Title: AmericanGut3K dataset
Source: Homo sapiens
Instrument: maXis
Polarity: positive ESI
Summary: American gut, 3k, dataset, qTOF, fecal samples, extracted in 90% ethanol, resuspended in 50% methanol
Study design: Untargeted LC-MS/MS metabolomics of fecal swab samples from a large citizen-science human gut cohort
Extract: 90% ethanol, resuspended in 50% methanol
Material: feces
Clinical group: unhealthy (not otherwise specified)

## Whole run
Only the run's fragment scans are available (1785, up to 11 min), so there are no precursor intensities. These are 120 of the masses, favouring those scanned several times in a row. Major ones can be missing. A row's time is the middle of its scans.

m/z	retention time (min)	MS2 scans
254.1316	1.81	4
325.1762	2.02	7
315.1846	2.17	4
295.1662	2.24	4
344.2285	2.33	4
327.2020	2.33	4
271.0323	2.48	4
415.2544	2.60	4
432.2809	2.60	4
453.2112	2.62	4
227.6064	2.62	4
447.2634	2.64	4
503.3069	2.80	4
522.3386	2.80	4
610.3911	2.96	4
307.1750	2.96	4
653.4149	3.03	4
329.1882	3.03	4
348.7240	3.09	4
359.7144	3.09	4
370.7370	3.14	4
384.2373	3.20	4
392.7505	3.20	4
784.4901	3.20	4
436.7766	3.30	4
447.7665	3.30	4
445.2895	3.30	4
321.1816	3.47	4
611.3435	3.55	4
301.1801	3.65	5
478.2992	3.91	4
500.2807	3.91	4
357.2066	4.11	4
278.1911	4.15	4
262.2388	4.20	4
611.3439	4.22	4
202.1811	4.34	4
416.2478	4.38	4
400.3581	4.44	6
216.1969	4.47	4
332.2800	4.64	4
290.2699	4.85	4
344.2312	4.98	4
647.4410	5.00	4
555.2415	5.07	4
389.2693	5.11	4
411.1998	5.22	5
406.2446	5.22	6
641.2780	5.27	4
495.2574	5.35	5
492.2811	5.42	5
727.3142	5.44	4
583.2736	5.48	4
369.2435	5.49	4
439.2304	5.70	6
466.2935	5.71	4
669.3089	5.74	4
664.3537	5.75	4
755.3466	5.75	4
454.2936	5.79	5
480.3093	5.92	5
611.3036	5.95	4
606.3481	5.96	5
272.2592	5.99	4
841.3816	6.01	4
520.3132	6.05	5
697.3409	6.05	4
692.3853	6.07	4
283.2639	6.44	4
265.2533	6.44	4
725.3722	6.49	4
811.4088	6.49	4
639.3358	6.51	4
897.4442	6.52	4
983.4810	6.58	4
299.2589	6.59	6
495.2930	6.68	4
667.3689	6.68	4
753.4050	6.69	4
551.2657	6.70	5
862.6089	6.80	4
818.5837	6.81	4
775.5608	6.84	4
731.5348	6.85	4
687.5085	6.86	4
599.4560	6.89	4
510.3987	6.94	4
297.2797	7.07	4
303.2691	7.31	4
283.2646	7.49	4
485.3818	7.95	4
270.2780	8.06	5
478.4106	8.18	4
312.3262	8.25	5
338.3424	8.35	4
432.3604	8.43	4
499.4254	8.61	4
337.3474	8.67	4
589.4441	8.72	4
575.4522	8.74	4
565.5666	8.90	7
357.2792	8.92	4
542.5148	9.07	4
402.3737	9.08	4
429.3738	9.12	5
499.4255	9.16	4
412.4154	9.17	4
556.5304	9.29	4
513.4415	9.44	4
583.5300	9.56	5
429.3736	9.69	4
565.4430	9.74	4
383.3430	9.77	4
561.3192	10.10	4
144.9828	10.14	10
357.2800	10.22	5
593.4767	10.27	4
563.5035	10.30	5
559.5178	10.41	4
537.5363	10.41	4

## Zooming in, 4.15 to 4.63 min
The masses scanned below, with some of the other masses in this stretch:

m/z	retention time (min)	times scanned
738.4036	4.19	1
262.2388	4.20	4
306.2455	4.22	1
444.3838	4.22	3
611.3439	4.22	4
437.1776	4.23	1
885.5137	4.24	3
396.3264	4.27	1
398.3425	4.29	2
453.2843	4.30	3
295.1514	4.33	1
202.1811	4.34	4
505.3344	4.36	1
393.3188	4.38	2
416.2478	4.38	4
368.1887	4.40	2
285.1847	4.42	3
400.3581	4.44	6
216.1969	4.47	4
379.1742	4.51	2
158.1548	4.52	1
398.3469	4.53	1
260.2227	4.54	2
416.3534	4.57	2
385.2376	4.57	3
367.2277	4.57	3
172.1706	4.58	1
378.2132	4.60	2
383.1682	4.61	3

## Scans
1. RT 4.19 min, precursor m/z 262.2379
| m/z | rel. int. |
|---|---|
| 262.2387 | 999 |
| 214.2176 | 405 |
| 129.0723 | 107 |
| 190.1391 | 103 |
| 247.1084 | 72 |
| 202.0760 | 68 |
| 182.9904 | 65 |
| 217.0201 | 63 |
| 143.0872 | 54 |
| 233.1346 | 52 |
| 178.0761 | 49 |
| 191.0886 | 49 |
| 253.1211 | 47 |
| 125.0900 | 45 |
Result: Tentative composition C14H32NO3+.

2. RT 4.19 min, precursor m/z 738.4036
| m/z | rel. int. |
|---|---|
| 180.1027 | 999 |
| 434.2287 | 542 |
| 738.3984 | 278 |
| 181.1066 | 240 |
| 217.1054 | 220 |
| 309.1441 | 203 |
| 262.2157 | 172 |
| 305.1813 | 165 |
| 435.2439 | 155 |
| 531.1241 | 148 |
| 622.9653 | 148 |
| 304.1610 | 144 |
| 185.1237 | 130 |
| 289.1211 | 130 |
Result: Formula: undetermined. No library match.

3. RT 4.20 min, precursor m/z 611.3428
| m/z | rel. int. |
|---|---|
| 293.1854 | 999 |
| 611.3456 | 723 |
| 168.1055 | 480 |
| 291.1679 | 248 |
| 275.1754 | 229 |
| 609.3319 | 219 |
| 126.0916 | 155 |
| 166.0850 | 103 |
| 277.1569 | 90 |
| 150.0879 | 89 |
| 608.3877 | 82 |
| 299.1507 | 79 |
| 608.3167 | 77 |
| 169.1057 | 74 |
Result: Likely formula C33H46N4O7 ([M+H]+, ion C33H47N4O7+). This scan alone may not settle the call. Confidence 0.76.
Peak assignments:
  611.3456 C33H47N4O7+ (precursor)
  299.1507 C16H19N4O2+
  293.1854 C16H25N2O3+
  291.1679 C16H23N2O3+
  275.1754 C16H23N2O2+
  166.0850 C9H12NO2+
  150.0879 C4H12N3O3+
  126.0916 C7H12NO+

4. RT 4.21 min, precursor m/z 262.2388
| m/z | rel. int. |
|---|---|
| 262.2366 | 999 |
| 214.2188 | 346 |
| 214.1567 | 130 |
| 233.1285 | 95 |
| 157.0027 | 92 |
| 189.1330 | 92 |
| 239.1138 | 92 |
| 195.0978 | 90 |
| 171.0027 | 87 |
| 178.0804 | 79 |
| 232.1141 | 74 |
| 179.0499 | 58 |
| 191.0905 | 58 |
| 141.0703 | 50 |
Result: Tentative composition C14H32NO3+. This scan alone may not settle the call.

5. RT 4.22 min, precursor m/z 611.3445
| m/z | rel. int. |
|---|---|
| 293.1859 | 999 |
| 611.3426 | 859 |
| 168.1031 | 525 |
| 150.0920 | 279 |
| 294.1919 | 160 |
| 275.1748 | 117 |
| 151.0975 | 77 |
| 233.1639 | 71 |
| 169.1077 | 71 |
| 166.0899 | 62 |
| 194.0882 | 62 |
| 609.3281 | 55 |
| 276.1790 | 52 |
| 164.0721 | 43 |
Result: Likely formula C33H46N4O7 ([M+H]+, ion C33H47N4O7+). Confidence 0.78. Likely class: Tetrapyrroles and derivatives. This scan alone may not settle the call.
Peak assignments:
  611.3426 C33H47N4O7+ (precursor)
  293.1859 C16H25N2O3+
  275.1748 C16H23N2O2+
  233.1639 C14H21N2O+
  150.0920 C9H12NO+

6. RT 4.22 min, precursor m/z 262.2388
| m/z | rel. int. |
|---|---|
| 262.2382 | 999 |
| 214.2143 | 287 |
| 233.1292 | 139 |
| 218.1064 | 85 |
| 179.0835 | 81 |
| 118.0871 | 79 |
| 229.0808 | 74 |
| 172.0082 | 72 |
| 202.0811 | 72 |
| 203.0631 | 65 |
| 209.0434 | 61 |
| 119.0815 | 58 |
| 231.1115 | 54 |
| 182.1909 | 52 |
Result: Tentative composition C14H32NO3+. This scan alone may not settle the call.

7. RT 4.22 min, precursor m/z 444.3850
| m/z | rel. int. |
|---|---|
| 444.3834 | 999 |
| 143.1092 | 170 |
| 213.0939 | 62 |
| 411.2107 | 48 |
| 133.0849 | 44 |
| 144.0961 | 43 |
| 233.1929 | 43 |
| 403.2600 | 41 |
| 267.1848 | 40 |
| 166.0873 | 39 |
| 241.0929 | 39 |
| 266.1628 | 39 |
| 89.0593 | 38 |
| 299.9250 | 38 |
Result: Fragments with one fitting formula: 89.0593 C4H9O2+. Formula: undetermined. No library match.

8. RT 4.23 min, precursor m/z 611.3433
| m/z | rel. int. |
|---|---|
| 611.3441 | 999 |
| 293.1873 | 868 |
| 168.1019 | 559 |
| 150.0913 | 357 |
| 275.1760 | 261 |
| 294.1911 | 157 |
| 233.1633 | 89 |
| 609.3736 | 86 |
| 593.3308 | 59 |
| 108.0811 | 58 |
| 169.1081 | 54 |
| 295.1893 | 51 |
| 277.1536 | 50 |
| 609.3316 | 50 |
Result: Likely formula C33H46N4O7 ([M+H]+, ion C33H47N4O7+). This scan alone may not settle the call. Confidence 0.77.
Peak assignments:
  611.3441 C33H47N4O7+ (precursor)
  593.3308 C33H45N4O6+ loss of H2O
  277.1536 C15H21N2O3+
  275.1760 C16H23N2O2+
  233.1633 C14H21N2O+
  168.1019 C9H14NO2+
  150.0913 C9H12NO+
  108.0811 C7H10N+

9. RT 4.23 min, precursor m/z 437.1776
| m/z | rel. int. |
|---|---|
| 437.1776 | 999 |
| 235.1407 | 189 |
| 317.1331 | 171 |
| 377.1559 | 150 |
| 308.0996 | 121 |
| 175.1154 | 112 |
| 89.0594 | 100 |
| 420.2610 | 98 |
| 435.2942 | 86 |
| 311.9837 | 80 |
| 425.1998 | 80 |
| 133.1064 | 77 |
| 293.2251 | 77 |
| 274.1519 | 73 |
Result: Tentative composition C20H30NaO9+. This scan alone may not settle the call.

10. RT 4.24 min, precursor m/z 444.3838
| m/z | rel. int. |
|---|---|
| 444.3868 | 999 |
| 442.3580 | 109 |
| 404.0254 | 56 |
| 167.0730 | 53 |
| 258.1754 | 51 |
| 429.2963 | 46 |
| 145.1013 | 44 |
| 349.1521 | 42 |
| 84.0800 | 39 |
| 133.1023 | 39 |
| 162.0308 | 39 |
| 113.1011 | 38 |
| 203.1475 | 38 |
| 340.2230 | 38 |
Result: Fragments with one fitting formula: 145.1013 C11H13+, 84.0800 C5H10N+. Formula: undetermined. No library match.

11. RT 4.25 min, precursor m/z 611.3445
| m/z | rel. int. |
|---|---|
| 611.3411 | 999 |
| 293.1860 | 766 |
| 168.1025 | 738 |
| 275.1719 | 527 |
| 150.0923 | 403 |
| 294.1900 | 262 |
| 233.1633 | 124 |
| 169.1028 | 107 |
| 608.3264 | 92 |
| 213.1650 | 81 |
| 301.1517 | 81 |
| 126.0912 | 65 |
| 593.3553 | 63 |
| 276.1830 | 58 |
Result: Likely formula C33H46N4O7 ([M+H]+, ion C33H47N4O7+). Confidence 0.78. Likely class: Tetrapyrroles and derivatives. This scan alone may not settle the call.
Peak assignments:
  293.1860 C16H25N2O3+
  275.1719 C11H23N4O4+
  233.1633 C14H21N2O+
  168.1025 C9H14NO2+
  126.0912 C7H12NO+

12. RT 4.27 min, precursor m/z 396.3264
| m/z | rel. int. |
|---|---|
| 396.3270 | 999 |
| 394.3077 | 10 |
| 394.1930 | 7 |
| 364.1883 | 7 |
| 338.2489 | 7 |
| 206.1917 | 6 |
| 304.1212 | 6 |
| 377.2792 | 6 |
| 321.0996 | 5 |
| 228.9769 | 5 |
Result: Ion formula C27H42NO+; adduct and structure open. This scan alone may not settle the call.

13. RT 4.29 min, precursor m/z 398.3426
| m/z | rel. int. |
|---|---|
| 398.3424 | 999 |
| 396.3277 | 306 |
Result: Ion formula C27H44NO+; adduct and structure open. This scan alone may not settle the call.

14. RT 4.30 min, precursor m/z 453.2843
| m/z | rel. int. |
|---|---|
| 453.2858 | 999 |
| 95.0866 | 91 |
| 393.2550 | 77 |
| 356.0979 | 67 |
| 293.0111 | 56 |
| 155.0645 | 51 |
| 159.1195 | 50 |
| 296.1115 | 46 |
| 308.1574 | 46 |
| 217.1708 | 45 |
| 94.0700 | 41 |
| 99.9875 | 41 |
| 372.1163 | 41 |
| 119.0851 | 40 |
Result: Tentative composition C25H41O7+.

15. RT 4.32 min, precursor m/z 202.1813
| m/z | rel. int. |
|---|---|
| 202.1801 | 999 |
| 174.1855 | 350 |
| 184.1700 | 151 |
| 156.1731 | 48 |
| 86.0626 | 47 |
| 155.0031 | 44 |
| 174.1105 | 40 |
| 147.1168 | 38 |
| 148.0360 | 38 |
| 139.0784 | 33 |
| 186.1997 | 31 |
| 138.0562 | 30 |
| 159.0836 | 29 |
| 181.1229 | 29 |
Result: Likely formula C11H23NO2 ([M+H]+, ion C11H24NO2+). This scan alone may not settle the call. Confidence 0.79.
Peak assignments:
  202.1801 C11H24NO2+ (precursor)
  184.1700 C11H22NO+ loss of H2O
  174.1855 C10H24NO+ loss of CO

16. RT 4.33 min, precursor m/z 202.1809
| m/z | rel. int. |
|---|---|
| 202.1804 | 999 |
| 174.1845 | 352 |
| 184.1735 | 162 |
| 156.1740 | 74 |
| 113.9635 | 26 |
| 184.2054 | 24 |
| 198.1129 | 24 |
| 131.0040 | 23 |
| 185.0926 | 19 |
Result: Likely formula C11H23NO2 ([M+H]+, ion C11H24NO2+). This scan alone may not settle the call. Confidence 0.82.
Peak assignments:
  202.1804 C11H24NO2+ (precursor)
  174.1845 C10H24NO+ loss of CO
  156.1740 C10H22N+ loss of CH2O2

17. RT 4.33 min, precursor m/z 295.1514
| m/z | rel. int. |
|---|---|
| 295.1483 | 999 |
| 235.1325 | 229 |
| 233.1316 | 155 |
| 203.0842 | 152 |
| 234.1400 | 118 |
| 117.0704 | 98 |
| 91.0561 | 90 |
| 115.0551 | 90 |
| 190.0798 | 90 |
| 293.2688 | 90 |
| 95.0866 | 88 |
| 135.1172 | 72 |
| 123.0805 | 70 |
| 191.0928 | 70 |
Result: Fragments with one fitting formula: 135.1172 C10H15+, 123.0805 C8H11O+, 117.0704 C9H9+. Formula: undetermined. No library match.

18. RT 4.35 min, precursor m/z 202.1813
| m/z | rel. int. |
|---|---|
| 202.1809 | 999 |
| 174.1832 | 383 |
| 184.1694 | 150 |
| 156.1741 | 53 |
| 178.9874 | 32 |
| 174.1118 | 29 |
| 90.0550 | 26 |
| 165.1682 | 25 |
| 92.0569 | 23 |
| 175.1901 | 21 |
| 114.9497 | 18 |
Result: Ion formula C11H24NO2+; adduct and structure open. This scan alone may not settle the call.

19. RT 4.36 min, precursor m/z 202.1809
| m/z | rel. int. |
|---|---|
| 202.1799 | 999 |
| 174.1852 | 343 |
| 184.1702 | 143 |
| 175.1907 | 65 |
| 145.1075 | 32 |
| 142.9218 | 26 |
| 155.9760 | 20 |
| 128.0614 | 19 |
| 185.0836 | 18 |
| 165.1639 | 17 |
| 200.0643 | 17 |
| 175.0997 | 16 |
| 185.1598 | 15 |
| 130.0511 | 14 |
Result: Likely formula C11H23NO2 ([M+H]+, ion C11H24NO2+). This scan alone may not settle the call. Confidence 0.88.
Peak assignments:
  202.1799 C11H24NO2+ (precursor)
  184.1702 C11H22NO+ loss of H2O
  174.1852 C10H24NO+ loss of CO

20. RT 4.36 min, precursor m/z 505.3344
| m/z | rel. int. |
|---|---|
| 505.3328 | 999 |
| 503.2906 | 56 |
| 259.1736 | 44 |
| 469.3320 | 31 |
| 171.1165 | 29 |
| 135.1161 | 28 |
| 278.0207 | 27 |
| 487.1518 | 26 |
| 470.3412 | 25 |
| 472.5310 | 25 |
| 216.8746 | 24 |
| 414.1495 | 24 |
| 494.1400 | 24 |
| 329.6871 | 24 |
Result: Tentative composition C26H49O9+. This scan alone may not settle the call.

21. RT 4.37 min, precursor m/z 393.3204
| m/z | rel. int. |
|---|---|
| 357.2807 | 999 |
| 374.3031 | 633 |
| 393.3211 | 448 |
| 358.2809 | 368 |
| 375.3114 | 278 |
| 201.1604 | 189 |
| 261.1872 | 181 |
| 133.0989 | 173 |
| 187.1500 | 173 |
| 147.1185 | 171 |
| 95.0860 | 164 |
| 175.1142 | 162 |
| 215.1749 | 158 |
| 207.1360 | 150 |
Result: Losses from the precursor: H2O + NH3 to 358.2809. Fragments with one fitting formula: 95.0860 C7H11+. Formula: undetermined. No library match.

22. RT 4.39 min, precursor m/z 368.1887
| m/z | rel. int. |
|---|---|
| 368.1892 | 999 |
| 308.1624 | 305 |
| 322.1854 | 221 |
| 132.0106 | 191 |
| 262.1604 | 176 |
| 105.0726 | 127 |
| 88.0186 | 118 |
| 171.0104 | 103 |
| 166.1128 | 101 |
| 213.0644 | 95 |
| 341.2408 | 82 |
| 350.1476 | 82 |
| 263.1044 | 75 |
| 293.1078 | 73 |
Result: Tentative composition C19H30NO4S+. This scan alone may not settle the call.

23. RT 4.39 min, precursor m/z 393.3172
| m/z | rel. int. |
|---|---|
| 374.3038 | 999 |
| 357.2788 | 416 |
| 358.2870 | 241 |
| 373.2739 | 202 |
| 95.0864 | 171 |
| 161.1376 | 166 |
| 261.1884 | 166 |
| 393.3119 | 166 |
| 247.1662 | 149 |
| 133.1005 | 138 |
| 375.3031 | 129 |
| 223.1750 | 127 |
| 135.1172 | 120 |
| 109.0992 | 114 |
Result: Fragments with one fitting formula: 135.1172 C10H15+, 133.1005 C10H13+, 95.0864 C7H11+. Formula: undetermined. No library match.

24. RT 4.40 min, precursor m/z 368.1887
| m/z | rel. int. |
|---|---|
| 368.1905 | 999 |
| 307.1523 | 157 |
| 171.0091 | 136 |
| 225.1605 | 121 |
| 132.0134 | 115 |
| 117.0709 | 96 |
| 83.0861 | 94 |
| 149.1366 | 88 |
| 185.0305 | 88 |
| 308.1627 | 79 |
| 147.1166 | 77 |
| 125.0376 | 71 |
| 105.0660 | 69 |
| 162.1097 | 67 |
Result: Tentative composition C19H30NO4S+. This scan alone may not settle the call.

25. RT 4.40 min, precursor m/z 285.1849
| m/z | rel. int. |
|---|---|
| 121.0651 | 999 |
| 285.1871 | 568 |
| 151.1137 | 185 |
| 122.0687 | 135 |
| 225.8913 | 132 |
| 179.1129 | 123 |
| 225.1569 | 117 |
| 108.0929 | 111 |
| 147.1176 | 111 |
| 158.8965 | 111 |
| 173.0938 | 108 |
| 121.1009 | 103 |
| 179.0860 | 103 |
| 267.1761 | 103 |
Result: Formula candidates: C19H25O2+, score 0.51. Top candidate: [M+H]+ of C19H24O2. Under C19H25O2+: fragment formulas: 121.1009 C9H13+, 121.0651 C8H9O+. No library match.

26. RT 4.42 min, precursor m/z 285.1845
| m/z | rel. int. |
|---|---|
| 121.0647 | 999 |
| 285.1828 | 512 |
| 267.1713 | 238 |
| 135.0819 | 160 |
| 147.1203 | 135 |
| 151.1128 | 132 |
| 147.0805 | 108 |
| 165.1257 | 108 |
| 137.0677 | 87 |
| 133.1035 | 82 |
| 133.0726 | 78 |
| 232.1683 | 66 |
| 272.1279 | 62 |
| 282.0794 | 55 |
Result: [M+H]+ of C19H24O2; a weak lead is Androsta-1,4-Dien-3,17-Dione, CC12C=CC(=O)C=C1CCC1C2CCC2(C)C(=O)CCC12 or something close to it. This scan alone may not settle the call. Confidence 0.51.
Ranked candidates:
  Androsta-1,4-Dien-3,17-Dione, CC12C=CC(=O)C=C1CCC1C2CCC2(C)C(=O)CCC12 as [M+H]+, p=0.31
  CC12C=CC(=O)C=C1CCC1C2CCC2(C)C(O)CCC12O as [M+H-H2O]+, p=0.14
  CC12CCC3C(CCC4=CC(=O)C=CC43C)C1CC(=O)C2 as [M+H]+, p=0.13
  CC12C=CC(=O)C=C1CCC1C2CCC2(C)C(O)CC(O)C12 as [M+H-H2O]+ (in silico), p=0.04
  other, p=0.38
Peak assignments:
  285.1828 C19H25O2+ (precursor)
  147.0805 C10H11O+
  121.0647 C8H9O+

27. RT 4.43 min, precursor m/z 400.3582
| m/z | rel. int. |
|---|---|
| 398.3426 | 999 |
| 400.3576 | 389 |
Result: Ion formula C27H46NO+; adduct and structure open. This scan alone may not settle the call.

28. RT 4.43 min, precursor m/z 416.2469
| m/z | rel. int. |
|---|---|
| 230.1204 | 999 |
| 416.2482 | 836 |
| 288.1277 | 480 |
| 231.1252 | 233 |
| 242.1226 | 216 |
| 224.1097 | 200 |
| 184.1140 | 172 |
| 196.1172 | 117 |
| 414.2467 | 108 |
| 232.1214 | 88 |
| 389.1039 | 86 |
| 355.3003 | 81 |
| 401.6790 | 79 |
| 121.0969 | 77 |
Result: Fragments with one fitting formula: 121.0969 C4H13N2O2+. Formula: undetermined. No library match.

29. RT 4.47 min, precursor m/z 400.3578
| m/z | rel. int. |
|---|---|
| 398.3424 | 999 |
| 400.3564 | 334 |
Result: Ion formula C27H46NO+; adduct and structure open. This scan alone may not settle the call.

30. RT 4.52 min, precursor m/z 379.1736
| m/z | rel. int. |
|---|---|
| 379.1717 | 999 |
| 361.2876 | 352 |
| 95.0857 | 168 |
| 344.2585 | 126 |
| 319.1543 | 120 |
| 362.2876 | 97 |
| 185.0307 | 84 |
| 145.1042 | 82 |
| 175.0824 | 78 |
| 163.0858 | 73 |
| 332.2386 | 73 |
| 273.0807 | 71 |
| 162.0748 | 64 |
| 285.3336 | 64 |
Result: Tentative composition C18H28NaO7+. This scan alone may not settle the call.

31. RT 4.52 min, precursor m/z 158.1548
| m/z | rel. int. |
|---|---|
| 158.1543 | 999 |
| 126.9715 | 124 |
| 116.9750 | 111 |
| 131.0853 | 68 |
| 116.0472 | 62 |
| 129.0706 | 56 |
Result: Tentative composition C9H20NO+. This scan alone may not settle the call.

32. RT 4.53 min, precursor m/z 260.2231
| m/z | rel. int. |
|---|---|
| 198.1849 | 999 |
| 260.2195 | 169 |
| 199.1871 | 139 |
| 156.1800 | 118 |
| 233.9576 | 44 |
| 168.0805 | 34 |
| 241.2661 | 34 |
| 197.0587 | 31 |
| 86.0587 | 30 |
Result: Tentative composition C14H30NO3+. This scan alone may not settle the call. Confidence 0.70.
Ranked candidates for C14H29NO3 [M+H]+:
  N-[2-(2-hydroxyethoxy)ethyl]decanamide, CCCCCCCCCC(=O)NCCOCCO, p=0.11
  other, p=0.89
Peak assignments:
  260.2195 C14H30NO3+ (precursor)
  198.1849 C12H24NO+ loss of C2H6O2

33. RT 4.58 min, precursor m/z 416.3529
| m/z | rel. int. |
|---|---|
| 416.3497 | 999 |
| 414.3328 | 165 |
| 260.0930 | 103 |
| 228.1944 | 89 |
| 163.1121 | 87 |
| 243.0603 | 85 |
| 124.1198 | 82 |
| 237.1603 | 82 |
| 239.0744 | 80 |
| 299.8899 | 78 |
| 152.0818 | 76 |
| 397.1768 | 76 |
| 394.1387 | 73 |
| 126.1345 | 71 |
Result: Tentative composition C27H46NO2+.

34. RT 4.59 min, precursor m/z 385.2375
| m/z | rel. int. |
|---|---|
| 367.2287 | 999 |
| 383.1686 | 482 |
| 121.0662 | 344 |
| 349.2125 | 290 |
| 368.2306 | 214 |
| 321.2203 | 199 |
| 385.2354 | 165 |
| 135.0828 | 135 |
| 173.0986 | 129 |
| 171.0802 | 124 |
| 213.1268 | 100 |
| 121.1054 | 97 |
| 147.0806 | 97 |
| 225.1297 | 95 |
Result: Ion formula C24H33O4+; adduct and structure open. This scan alone may not settle the call.

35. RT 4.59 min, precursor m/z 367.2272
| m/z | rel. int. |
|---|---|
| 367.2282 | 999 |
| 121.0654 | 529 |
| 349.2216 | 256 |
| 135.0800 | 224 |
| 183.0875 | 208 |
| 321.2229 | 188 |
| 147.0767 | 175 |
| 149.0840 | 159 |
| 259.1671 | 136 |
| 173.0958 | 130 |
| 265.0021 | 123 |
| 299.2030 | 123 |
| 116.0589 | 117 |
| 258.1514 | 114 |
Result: Ion formula C24H31O3+; adduct and structure open.

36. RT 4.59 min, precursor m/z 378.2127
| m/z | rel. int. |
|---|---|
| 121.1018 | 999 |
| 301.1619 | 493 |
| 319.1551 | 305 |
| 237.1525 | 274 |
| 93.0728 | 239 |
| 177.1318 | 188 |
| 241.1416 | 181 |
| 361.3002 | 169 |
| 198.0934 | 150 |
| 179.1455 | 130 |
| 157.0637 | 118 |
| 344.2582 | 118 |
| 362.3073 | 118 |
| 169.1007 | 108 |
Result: Tentative composition C17H32NO8+.

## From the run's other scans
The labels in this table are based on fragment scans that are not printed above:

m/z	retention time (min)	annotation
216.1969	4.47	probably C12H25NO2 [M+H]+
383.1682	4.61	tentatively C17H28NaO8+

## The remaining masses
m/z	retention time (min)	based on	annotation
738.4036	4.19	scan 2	unassigned
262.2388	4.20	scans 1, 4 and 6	tentatively C14H32NO3+
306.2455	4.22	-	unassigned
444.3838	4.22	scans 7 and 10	unassigned
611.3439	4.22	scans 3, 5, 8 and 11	probably C33H46N4O7 [M+H]+
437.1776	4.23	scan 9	tentatively C20H30NaO9+
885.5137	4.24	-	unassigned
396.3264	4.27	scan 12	probably C27H42NO+
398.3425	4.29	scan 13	probably C27H44NO+
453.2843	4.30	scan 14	tentatively C25H41O7+
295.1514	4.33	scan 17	unassigned
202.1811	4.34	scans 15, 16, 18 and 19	probably C11H23NO2 [M+H]+
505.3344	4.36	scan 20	tentatively C26H49O9+
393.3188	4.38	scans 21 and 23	unassigned
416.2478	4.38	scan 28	unassigned
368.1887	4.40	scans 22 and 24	tentatively C19H30NO4S+
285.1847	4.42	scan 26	tentatively Androsta-1,4-Dien-3,17-Dione or an isomer, C19H24O2 [M+H]+
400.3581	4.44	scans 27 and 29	probably C27H46NO+
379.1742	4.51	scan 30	tentatively C18H28NaO7+
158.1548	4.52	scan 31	tentatively C9H20NO+
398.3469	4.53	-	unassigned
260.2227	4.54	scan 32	tentatively C14H30NO3+
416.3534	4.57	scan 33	tentatively C27H46NO2+
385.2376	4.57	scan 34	probably C24H33O4+
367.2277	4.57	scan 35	probably C24H31O3+
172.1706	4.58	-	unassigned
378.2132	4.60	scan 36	tentatively C17H32NO8+